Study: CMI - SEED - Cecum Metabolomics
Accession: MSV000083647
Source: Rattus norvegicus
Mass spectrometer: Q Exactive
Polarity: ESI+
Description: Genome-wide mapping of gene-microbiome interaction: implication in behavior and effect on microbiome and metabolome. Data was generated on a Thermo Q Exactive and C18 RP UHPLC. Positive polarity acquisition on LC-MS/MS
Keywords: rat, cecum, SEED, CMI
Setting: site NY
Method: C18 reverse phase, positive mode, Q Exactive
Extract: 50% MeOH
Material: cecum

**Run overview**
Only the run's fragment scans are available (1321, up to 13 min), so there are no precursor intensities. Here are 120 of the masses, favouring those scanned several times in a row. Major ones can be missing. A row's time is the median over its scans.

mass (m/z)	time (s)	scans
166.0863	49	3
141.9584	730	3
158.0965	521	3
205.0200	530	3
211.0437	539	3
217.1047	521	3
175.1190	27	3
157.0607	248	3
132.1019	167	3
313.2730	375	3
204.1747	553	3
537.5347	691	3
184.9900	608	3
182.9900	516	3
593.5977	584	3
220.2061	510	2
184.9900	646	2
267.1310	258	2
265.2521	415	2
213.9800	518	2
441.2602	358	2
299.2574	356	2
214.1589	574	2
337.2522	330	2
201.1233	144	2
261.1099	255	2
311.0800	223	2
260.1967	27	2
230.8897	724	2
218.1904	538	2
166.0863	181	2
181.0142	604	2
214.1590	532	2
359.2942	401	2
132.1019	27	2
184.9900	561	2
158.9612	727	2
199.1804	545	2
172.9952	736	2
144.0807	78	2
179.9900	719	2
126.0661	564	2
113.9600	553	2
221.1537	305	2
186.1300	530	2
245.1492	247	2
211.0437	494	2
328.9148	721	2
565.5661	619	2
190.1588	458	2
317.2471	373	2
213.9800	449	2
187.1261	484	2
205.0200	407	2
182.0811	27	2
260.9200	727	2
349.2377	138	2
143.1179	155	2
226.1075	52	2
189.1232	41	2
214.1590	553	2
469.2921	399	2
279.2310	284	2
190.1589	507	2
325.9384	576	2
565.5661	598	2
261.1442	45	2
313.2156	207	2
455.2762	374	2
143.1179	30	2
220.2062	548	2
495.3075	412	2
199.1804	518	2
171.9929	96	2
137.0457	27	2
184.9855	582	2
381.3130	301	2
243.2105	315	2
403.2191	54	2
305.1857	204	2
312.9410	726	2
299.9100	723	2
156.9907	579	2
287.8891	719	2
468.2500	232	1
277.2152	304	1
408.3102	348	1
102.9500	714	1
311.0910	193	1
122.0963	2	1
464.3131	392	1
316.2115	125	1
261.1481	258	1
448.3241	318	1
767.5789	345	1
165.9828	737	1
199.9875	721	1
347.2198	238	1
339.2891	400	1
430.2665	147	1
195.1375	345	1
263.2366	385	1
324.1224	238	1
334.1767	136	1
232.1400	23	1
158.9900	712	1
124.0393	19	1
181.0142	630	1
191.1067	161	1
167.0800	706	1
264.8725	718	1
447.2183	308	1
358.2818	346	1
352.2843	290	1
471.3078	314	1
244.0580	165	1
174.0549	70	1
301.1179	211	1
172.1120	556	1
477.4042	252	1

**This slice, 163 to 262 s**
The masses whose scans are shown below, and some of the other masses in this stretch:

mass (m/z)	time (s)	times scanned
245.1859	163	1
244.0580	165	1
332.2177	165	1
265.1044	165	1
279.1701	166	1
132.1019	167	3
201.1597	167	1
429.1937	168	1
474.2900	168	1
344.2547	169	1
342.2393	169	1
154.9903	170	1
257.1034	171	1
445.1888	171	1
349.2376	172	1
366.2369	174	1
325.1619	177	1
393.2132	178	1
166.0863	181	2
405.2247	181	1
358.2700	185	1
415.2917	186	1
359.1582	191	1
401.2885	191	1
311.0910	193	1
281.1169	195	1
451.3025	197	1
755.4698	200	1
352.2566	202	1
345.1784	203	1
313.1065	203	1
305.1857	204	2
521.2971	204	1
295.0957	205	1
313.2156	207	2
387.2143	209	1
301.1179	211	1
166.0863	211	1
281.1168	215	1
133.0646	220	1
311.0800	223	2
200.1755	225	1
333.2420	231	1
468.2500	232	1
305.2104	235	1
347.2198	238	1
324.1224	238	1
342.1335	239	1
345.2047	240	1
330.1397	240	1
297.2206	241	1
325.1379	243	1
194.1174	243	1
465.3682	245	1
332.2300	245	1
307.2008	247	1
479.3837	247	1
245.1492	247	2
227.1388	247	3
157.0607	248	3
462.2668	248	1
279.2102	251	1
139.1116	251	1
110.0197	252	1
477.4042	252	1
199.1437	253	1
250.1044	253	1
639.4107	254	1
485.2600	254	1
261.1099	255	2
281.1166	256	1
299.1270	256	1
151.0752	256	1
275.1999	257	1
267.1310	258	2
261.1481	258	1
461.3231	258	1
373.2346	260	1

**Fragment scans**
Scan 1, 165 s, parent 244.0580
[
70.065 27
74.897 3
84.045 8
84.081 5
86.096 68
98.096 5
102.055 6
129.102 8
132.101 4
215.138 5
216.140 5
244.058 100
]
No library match. Tentative formulas, best first: C6H15NO7P+ 0.64; C8H15KNO5+ 0.09. Assuming C6H15NO7P+: assigned ions: 132.101 C6H14NO2+, 102.055 C4H8NO2+, 98.096 C6H12N+, 86.096 C5H12N+, 84.081 C5H10N+, 84.045 C4H6NO+, 70.065 C4H8N+.

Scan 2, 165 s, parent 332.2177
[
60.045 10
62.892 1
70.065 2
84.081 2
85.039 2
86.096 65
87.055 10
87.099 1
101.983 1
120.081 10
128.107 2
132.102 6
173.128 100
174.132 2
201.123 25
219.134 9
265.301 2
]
Ion C15H30N3O5+, likely [M+H]+ of C15H29N3O5; structure open. Class: Carboxylic acids and derivatives.
Peaks: m/z 60.045 C2H6NO+; m/z 86.096 C5H12N+; m/z 87.055 C3H7N2O+; m/z 120.081 C8H10N+; m/z 132.102 C6H14NO2+; m/z 173.128 C8H17N2O2+; m/z 201.123 C9H17N2O3+; m/z 219.134 C9H19N2O4+
Ranked candidates for C15H29N3O5 [M+H]+: Ser-Ile-Ile, CCC(C)C(NC(=O)C(NC(=O)C(N)CO)C(C)CC)C(=O)O (16%); Ser-Ile-Leu, CCC(C)C(NC(=O)C(N)CO)C(=O)NC(CC(C)C)C(=O)O (10%); Ser-Leu-Leu, CC(C)CC(NC(=O)C(CC(C)C)NC(=O)C(N)CO)C(=O)O (4%); Ser-Leu-Ile, CCC(C)C(NC(=O)C(CC(C)C)NC(=O)C(N)CO)C(=O)O (4%); other (66%)

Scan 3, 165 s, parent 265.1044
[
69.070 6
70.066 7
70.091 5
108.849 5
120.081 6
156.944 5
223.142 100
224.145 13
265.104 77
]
Tentative composition C12H18NaO5+. Another ion of the same compound would help confirm this. Some main peaks are unassigned, so the spectrum may be mixed.

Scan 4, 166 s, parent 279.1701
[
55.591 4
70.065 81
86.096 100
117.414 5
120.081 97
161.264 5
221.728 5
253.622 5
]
Ion C15H23N2O3+, likely [M+H]+ of C15H22N2O3; structure open. Class: Carboxylic acids and derivatives.
Peaks: m/z 70.065 C4H8N+; m/z 86.096 C5H12N+; m/z 120.081 C8H10N+
Ranked candidates for C15H22N2O3 [M+H]+: H-Leu-Phe-OH, CC(C)CC(N)C(=O)NC(Cc1ccccc1)C(=O)O (8%); H-Ile-Phe, CCC(C)C(N)C(=O)NC(Cc1ccccc1)C(=O)O (5%); Phenylalanylisoleucine, CCC(C)C(NC(=O)C(N)Cc1ccccc1)C(=O)O (5%); H-Phe-Leu-OH, CC(C)CC(NC(=O)C(N)Cc1ccccc1)C(=O)O (4%); other (78%)

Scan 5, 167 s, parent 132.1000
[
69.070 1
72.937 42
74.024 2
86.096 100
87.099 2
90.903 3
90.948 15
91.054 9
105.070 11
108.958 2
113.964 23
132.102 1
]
Ion C6H14NO2+, likely [M+H]+ of C6H13NO2; structure open. Class: Carboxylic acids and derivatives.
Peaks: m/z 86.096 C5H12N+ (CH2O2 lost); m/z 132.102 C6H14NO2+ precursor
Ranked candidates for C6H13NO2 [M+H]+: Leucine, CC(C)CC(N)C(=O)O (16%); Isoleucine, CCC(C)C(N)C(=O)O (6%); other (78%)

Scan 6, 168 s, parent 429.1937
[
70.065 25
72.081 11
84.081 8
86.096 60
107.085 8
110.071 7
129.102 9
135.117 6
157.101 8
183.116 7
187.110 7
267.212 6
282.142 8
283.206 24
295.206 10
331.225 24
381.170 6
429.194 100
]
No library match. No formula scored well. Low-mass fragments fit 157.101 C12H13+, 135.117 C10H15+, 110.071 C5H8N3+, 107.085 C8H11+, 86.096 C5H12N+, 84.081 C5H10N+, 72.081 C4H10N+, 70.065 C4H8N+. Often a marker: 86.096 (leucine or isoleucine immonium), 70.065 (proline immonium); isomers are possible.

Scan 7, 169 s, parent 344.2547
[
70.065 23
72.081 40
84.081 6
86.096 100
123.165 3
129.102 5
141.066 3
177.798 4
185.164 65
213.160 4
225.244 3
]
Ion C17H34N3O4+, likely [M+H]+ of C17H33N3O4; structure open. Class: Polypeptides.
Peaks: m/z 70.065 C4H8N+; m/z 72.081 C4H10N+; m/z 84.081 C5H10N+; m/z 86.096 C5H12N+; m/z 129.102 C6H13N2O+; m/z 185.164 C10H21N2O+; m/z 213.160 C11H21N2O2+
Ranked candidates for C17H33N3O4 [M+H]+: Val-Ile-Ile, CCC(C)C(NC(=O)C(NC(=O)C(N)C(C)C)C(C)CC)C(=O)O (6%); Val-Ile-Leu, CCC(C)C(NC(=O)C(N)C(C)C)C(=O)NC(CC(C)C)C(=O)O (4%); Val-Leu-Ile, CCC(C)C(NC(=O)C(CC(C)C)NC(=O)C(N)C(C)C)C(=O)O (3%); other (87%)

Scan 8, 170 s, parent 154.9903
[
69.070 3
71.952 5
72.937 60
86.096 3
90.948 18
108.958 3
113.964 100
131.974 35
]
Likely inorganic or metal-containing ion.

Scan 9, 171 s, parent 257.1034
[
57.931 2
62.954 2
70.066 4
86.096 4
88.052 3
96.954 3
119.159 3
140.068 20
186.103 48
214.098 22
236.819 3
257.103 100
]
Likely Lumiflavin, Cc1cc2nc3c(O)nc(=O)nc-3n(C)c2cc1C (C13H12N4O2, [M+H]+). Class: Pteridines and derivatives.
Peaks: m/z 70.066 C4H8N+; m/z 186.103 C11H12N3+ (C2HNO2 lost); m/z 214.098 C12H12N3O+ (HNCO lost); m/z 257.103 C13H13N4O2+ precursor
Ranked candidates for C13H12N4O2 [M+H]+: Lumiflavin, Cc1cc2nc3c(O)nc(=O)nc-3n(C)c2cc1C (80%); other (20%)

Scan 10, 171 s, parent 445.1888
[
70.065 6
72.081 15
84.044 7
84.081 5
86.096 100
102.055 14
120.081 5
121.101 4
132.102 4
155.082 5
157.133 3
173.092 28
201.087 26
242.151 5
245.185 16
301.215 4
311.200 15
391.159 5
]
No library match. Tentative formulas, best first: C23H30N2O5P+ 0.11. Low-mass fragments fit 120.081 C8H10N+, 102.055 C4H8NO2+, 86.096 C5H12N+, 84.044 C4H6NO+, 72.081 C4H10N+, 70.065 C4H8N+. Often a marker: 86.096 (leucine or isoleucine immonium); isomers are possible.

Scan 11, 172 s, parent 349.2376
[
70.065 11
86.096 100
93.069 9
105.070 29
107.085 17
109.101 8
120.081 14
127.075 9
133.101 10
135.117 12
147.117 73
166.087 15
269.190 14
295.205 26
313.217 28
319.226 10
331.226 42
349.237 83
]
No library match. No formula scored well. Mass differences fit H2O to 331.226, CH2O to 319.226, 2 H2O to 313.217, 3 H2O to 295.205. Low-mass fragments fit 147.117 C11H15+, 135.117 C10H15+, 133.101 C10H13+, 120.081 C8H10N+, 109.101 C8H13+, 107.085 C8H11+, 105.070 C8H9+, 93.069 C7H9+, 86.096 C5H12N+, 70.065 C4H8N+. Often a marker: 86.096 (leucine or isoleucine immonium); isomers are possible.

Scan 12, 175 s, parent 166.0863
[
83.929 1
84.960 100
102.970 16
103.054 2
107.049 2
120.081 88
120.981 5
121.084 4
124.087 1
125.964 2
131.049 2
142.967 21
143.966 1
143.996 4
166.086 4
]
The ion is C9H12NO2+. Some main peaks are unassigned, so the spectrum may be mixed.

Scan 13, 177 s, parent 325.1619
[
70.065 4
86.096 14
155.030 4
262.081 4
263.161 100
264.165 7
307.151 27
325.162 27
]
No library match. No formula scored well. Mass differences fit H2O to 307.151. Low-mass fragments fit 86.096 C5H12N+.

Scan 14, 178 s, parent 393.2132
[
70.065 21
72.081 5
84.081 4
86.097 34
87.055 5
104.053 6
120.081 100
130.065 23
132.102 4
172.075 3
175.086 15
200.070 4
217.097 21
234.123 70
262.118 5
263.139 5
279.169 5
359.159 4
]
[M+H]+ of C19H28N4O5; a weak lead is Asn-Phe-Leu, CC(C)CC(NC(=O)C(Cc1ccccc1)NC(=O)C(N)CC(N)=O)C(=O)O or something close to it. Class: Polypeptides.
Peaks: m/z 70.065 C4H8N+; m/z 72.081 C4H10N+; m/z 84.081 C5H10N+; m/z 86.097 C5H12N+; m/z 87.055 C3H7N2O+; m/z 120.081 C8H10N+; m/z 130.065 C9H8N+; m/z 132.102 C6H14NO2+; m/z 175.086 C10H11N2O+; m/z 200.070 C12H10NO2+; m/z 217.097 C12H13N2O2+; m/z 234.123 C12H16N3O2+; m/z 262.118 C13H16N3O3+; m/z 263.139 C14H19N2O3+; m/z 279.169 C15H23N2O3+
Ranked candidates for C19H28N4O5 [M+H]+: Asn-Phe-Leu, CC(C)CC(NC(=O)C(Cc1ccccc1)NC(=O)C(N)CC(N)=O)C(=O)O (32%); Asn-Phe-Ile, CCC(C)C(NC(=O)C(Cc1ccccc1)NC(=O)C(N)CC(N)=O)C(=O)O (9%); other (59%)

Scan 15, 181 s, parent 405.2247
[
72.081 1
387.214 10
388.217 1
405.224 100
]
Ion C21H34NaO6+, likely [M+Na]+ of C21H34O6; structure open. This scan alone may not settle the call.
Peaks: m/z 387.214 C21H32NaO5+ (H2O lost); m/z 405.224 C21H34NaO6+ precursor
Ranked candidates for C21H34O6 [M+Na]+: Sarcostin, CC(O)C1(O)CCC2(O)C3(O)CC=C4CC(O)CCC4(C)C3CC(O)C12C (14%); CC(O)C1(O)CCC2(O)C3CC=C4CC(O)CCC4(C)C3C(O)C2(O)C1C (3%); other (83%)

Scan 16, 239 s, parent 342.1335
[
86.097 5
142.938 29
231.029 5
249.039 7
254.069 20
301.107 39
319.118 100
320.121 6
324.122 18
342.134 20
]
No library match. No formula scored well. Mass differences fit H2O to 324.122. Low-mass fragments fit 86.097 C5H12N+.

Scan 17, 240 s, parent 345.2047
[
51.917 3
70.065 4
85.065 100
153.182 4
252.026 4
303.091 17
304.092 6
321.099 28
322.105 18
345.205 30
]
The ion is C21H29O4+. This scan alone may not settle the call.
Peaks: m/z 85.065 C5H9O+; m/z 345.205 C21H29O4+ precursor

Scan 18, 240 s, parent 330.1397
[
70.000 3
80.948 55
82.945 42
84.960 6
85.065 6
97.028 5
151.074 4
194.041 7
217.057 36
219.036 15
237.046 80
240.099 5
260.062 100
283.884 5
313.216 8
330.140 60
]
Tentative composition C12H20N5O6+. Another ion of the same compound would help confirm this.

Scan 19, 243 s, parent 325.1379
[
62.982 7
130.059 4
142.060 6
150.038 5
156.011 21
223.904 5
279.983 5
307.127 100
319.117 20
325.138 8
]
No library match. No formula scored well. Mass differences fit H2O to 307.127. Low-mass fragments fit 142.060 C5H8N3O2+.

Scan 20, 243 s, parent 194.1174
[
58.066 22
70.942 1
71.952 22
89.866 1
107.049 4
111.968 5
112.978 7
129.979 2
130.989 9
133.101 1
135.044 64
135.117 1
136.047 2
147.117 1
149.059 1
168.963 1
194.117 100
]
Ion C11H16NO2+, likely [M]+ of C11H16NO2; structure open.
Peaks: m/z 58.066 C3H8N+; m/z 107.049 C7H7O+ (C4H9NO lost); m/z 135.044 C8H7O2+ (C3H9N lost); m/z 194.117 C11H16NO2+ precursor
Ranked candidates for C11H16NO2 [M]+: (4-carboxyphenyl)methyl-trimethylazanium, C[N+](C)(C)Cc1ccc(C(=O)O)cc1 (48%); (3-carboxyphenyl)methyl-trimethylazanium, C[N+](C)(C)Cc1cccc(C(=O)O)c1 (3%); other (49%)

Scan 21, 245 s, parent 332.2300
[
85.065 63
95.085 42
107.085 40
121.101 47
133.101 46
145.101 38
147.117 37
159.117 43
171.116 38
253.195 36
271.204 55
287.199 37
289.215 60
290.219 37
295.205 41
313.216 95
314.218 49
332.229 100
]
The ion is C21H31O3+. What was isolated is the M+1 isotope of that ion.

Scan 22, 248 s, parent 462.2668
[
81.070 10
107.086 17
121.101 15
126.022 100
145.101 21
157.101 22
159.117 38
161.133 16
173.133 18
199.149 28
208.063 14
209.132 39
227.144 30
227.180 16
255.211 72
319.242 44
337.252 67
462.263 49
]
Tentative composition C26H40NO4S+.
Peaks: m/z 81.070 C6H9+; m/z 107.086 C8H11+; m/z 121.101 C9H13+; m/z 126.022 C2H8NO3S+; m/z 145.101 C11H13+; m/z 157.101 C12H13+; m/z 159.117 C12H15+; m/z 161.133 C12H17+; m/z 173.133 C13H17+; m/z 199.149 C15H19+; m/z 208.063 C7H14NO4S+; m/z 209.132 C16H17+; m/z 227.144 C16H19O+; m/z 227.180 C17H23+; m/z 255.211 C19H27+; m/z 319.242 C24H31+; m/z 337.252 C24H33O+; m/z 462.263 C26H40NO4S+ precursor

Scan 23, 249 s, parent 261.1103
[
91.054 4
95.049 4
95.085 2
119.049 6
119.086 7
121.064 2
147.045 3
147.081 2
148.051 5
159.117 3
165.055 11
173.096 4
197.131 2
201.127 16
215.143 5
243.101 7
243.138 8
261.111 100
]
Tentative composition C15H17O4+. Possibly formed in the source.
Peaks: m/z 91.054 C7H7+; m/z 95.049 C6H7O+; m/z 95.085 C7H11+; m/z 119.049 C8H7O+; m/z 119.086 C9H11+; m/z 121.064 C8H9O+; m/z 147.045 C9H7O2+; m/z 147.081 C10H11O+; m/z 148.051 C9H8O2+•; m/z 159.117 C12H15+; m/z 165.055 C9H9O3+ (C6H8O lost); m/z 173.096 C12H13O+ (C3H4O3 lost); m/z 243.101 C15H15O3+ (H2O lost); m/z 261.111 C15H17O4+ precursor

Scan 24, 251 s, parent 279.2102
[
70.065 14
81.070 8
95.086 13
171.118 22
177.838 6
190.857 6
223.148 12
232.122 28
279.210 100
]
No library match. No formula scored well. Mass differences fit C4H8 to 223.148. Low-mass fragments fit 95.086 C7H11+, 81.070 C6H9+, 70.065 C4H8N+. Often a marker: 70.065 (proline immonium); isomers are possible.

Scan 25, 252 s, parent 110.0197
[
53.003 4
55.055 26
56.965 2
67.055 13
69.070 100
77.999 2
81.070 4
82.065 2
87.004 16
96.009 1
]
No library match. No formula scored well.

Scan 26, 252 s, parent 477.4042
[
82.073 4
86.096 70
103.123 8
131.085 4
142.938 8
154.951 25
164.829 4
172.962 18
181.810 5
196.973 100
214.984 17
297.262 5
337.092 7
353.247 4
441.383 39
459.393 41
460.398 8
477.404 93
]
Ion C29H53N2O3+, likely [M+H]+ of C29H52N2O3; structure open.

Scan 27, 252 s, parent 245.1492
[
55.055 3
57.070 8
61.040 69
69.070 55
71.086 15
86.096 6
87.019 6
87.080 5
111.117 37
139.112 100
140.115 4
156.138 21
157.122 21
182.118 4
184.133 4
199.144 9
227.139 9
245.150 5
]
Tentatively 2-(carbamoylcarbamoyl)-2-ethyl-3-methylhexanoic acid, CCCC(C)C(CC)(C(=O)O)C(=O)NC(N)=O (C11H20N2O4, [M+H]+). Class: Carboxylic acids and derivatives.
Peaks: m/z 57.070 C4H9+; m/z 69.070 C5H9+; m/z 71.086 C5H11+; m/z 86.096 C5H12N+; m/z 87.019 C2H3N2O2+; m/z 87.080 C5H11O+; m/z 111.117 C8H15+; m/z 139.112 C9H15O+; m/z 156.138 C9H18NO+ (C2H3NO3 lost); m/z 157.122 C9H17O2+ (C2H4N2O2 lost); m/z 184.133 C10H18NO2+ (CH3NO2 lost); m/z 199.144 C10H19N2O2+ (CH2O2 lost); m/z 227.139 C11H19N2O3+ (H2O lost); m/z 245.150 C11H21N2O4+ precursor
Ranked candidates for C11H20N2O4 [M+H]+: 2-(carbamoylcarbamoyl)-2-ethyl-3-methylhexanoic acid, CCCC(C)C(CC)(C(=O)O)C(=O)NC(N)=O (67%); other (33%)

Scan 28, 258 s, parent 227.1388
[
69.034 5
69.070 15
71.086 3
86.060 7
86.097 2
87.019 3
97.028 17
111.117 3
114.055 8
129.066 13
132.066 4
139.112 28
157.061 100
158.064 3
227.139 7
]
Likely pentobarbital, CCCC(C)C1(CC)C(=O)NC(=O)NC1=O (C11H18N2O3, [M+H]+). Class: Diazines.
Peaks: m/z 69.034 C4H5O+; m/z 69.070 C5H9+; m/z 86.060 C4H8NO+; m/z 97.028 C5H5O2+; m/z 114.055 C5H8NO2+; m/z 129.066 C5H9N2O2+ (C6H10O lost); m/z 139.112 C9H15O+ (C2H4N2O2 lost); m/z 157.061 C6H9N2O3+ (C5H10 lost); m/z 227.139 C11H19N2O3+ precursor
Ranked candidates for C11H18N2O3 [M+H]+: pentobarbital, CCCC(C)C1(CC)C(=O)NC(=O)NC1=O (83%); 5-ethyl-5-pentan-3-yl-1,3-diazinane-2,4,6-trione, CCC(CC)C1(CC)C(=O)NC(=O)NC1=O (4%); Amobarbital, CCC1(CCC(C)C)C(=O)N=C(O)NC1=O (3%); other (10%)

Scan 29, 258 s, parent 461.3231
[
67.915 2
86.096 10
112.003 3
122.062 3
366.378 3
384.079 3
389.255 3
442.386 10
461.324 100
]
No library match. No formula scored well. Low-mass fragments fit 112.003 C4H2NO3+, 86.096 C5H12N+. Often a marker: 86.096 (leucine or isoleucine immonium); isomers are possible.

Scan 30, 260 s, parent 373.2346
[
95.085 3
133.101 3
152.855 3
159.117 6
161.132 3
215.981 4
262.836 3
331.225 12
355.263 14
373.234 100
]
Tentative composition C21H34NaO4+. This scan alone may not settle the call.
Peaks: m/z 95.085 C7H11+; m/z 133.101 C10H13+; m/z 159.117 C12H15+; m/z 161.132 C12H17+; m/z 331.225 C19H32NaO3+ (C2H2O lost); m/z 373.234 C21H34NaO4+ precursor
Ranked candidates for C21H34O4 [M+Na]+: Tetrahydrocorticosterone, CC12CC(O)C3C(CCC4CC(O)CCC43C)C1CCC2C(=O)CO (14%); other (86%)

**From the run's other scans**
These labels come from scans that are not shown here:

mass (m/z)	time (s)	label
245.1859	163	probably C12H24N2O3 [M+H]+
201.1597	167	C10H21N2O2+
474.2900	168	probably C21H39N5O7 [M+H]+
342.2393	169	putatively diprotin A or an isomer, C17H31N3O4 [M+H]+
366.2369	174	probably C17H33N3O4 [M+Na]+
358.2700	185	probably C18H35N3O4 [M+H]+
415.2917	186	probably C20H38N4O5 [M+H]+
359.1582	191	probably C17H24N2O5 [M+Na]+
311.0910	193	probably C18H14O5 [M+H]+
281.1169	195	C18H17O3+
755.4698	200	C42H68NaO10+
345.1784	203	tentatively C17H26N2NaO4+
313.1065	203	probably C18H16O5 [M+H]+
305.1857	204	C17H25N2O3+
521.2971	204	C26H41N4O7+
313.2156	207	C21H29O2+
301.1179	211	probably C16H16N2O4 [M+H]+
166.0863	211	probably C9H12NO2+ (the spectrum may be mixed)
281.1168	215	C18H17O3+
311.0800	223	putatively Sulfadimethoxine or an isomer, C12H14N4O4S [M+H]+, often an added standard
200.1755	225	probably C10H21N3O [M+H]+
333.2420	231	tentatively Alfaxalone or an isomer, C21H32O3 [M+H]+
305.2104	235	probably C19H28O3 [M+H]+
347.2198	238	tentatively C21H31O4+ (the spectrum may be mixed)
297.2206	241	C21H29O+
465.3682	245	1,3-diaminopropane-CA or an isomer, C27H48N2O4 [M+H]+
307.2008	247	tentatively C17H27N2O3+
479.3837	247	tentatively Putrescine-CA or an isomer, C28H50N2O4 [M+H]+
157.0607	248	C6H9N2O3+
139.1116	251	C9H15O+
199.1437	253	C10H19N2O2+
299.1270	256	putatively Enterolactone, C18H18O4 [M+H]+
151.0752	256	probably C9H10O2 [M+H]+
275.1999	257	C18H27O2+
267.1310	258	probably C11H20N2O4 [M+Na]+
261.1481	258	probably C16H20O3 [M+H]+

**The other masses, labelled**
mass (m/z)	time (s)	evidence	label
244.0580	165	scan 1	not assigned
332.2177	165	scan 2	probably C15H29N3O5 [M+H]+
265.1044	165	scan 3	tentatively C12H18NaO5+ (the spectrum may be mixed)
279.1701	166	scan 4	probably C15H22N2O3 [M+H]+
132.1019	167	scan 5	probably C6H13NO2 [M+H]+
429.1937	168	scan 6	not assigned
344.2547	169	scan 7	probably C17H33N3O4 [M+H]+
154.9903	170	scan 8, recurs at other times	probably an inorganic or metal-containing ion (perhaps background, or a peak's tail)
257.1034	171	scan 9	likely Lumiflavin, C13H12N4O2 [M+H]+
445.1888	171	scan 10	not assigned
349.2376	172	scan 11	not assigned
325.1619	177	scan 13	not assigned
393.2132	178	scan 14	tentatively Asn-Phe-Leu or an isomer, C19H28N4O5 [M+H]+
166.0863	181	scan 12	probably C9H12NO2+ (the spectrum may be mixed)
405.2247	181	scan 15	probably C21H34O6 [M+Na]+
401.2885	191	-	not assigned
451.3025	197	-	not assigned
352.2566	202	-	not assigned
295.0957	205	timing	probably [M+H-H2O]+ of the molecule that gives 313.1065 (C18H16O5)
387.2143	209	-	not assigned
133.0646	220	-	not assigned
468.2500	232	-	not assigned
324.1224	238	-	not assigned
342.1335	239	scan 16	not assigned
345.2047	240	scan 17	probably C21H29O4+
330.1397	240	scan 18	tentatively C12H20N5O6+
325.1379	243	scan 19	not assigned
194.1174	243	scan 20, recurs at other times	probably C11H16NO2 [M]+ (perhaps background, or a peak's tail)
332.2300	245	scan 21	perhaps an isotope peak of C21H31O3+
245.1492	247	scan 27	tentatively 2-(carbamoylcarbamoyl)-2-ethyl-3-methylhexanoic acid, C11H20N2O4 [M+H]+
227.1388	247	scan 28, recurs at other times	likely pentobarbital, C11H18N2O3 [M+H]+ (perhaps background, or a peak's tail)
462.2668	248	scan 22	tentatively C26H40NO4S+
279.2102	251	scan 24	not assigned
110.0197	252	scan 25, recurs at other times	not assigned (perhaps background, or a peak's tail)
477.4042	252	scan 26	probably C29H52N2O3 [M+H]+
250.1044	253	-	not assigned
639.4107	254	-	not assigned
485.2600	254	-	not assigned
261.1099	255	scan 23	tentatively C15H17O4+
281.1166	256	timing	probably [M+H-H2O]+ of the molecule that gives 299.1270 (putatively Enterolactone)
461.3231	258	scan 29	not assigned
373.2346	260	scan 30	tentatively C21H34NaO4+

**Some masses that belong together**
- At 203 s, 2 masses probably come from one molecule, C18H16O5: 313.1065 [M+H]+ and 295.0957 [M+H-H2O]+.
- At 256 s, 2 masses probably come from one molecule, putatively Enterolactone (C18H18O4): 299.1270 [M+H]+ and 281.1166 [M+H-H2O]+.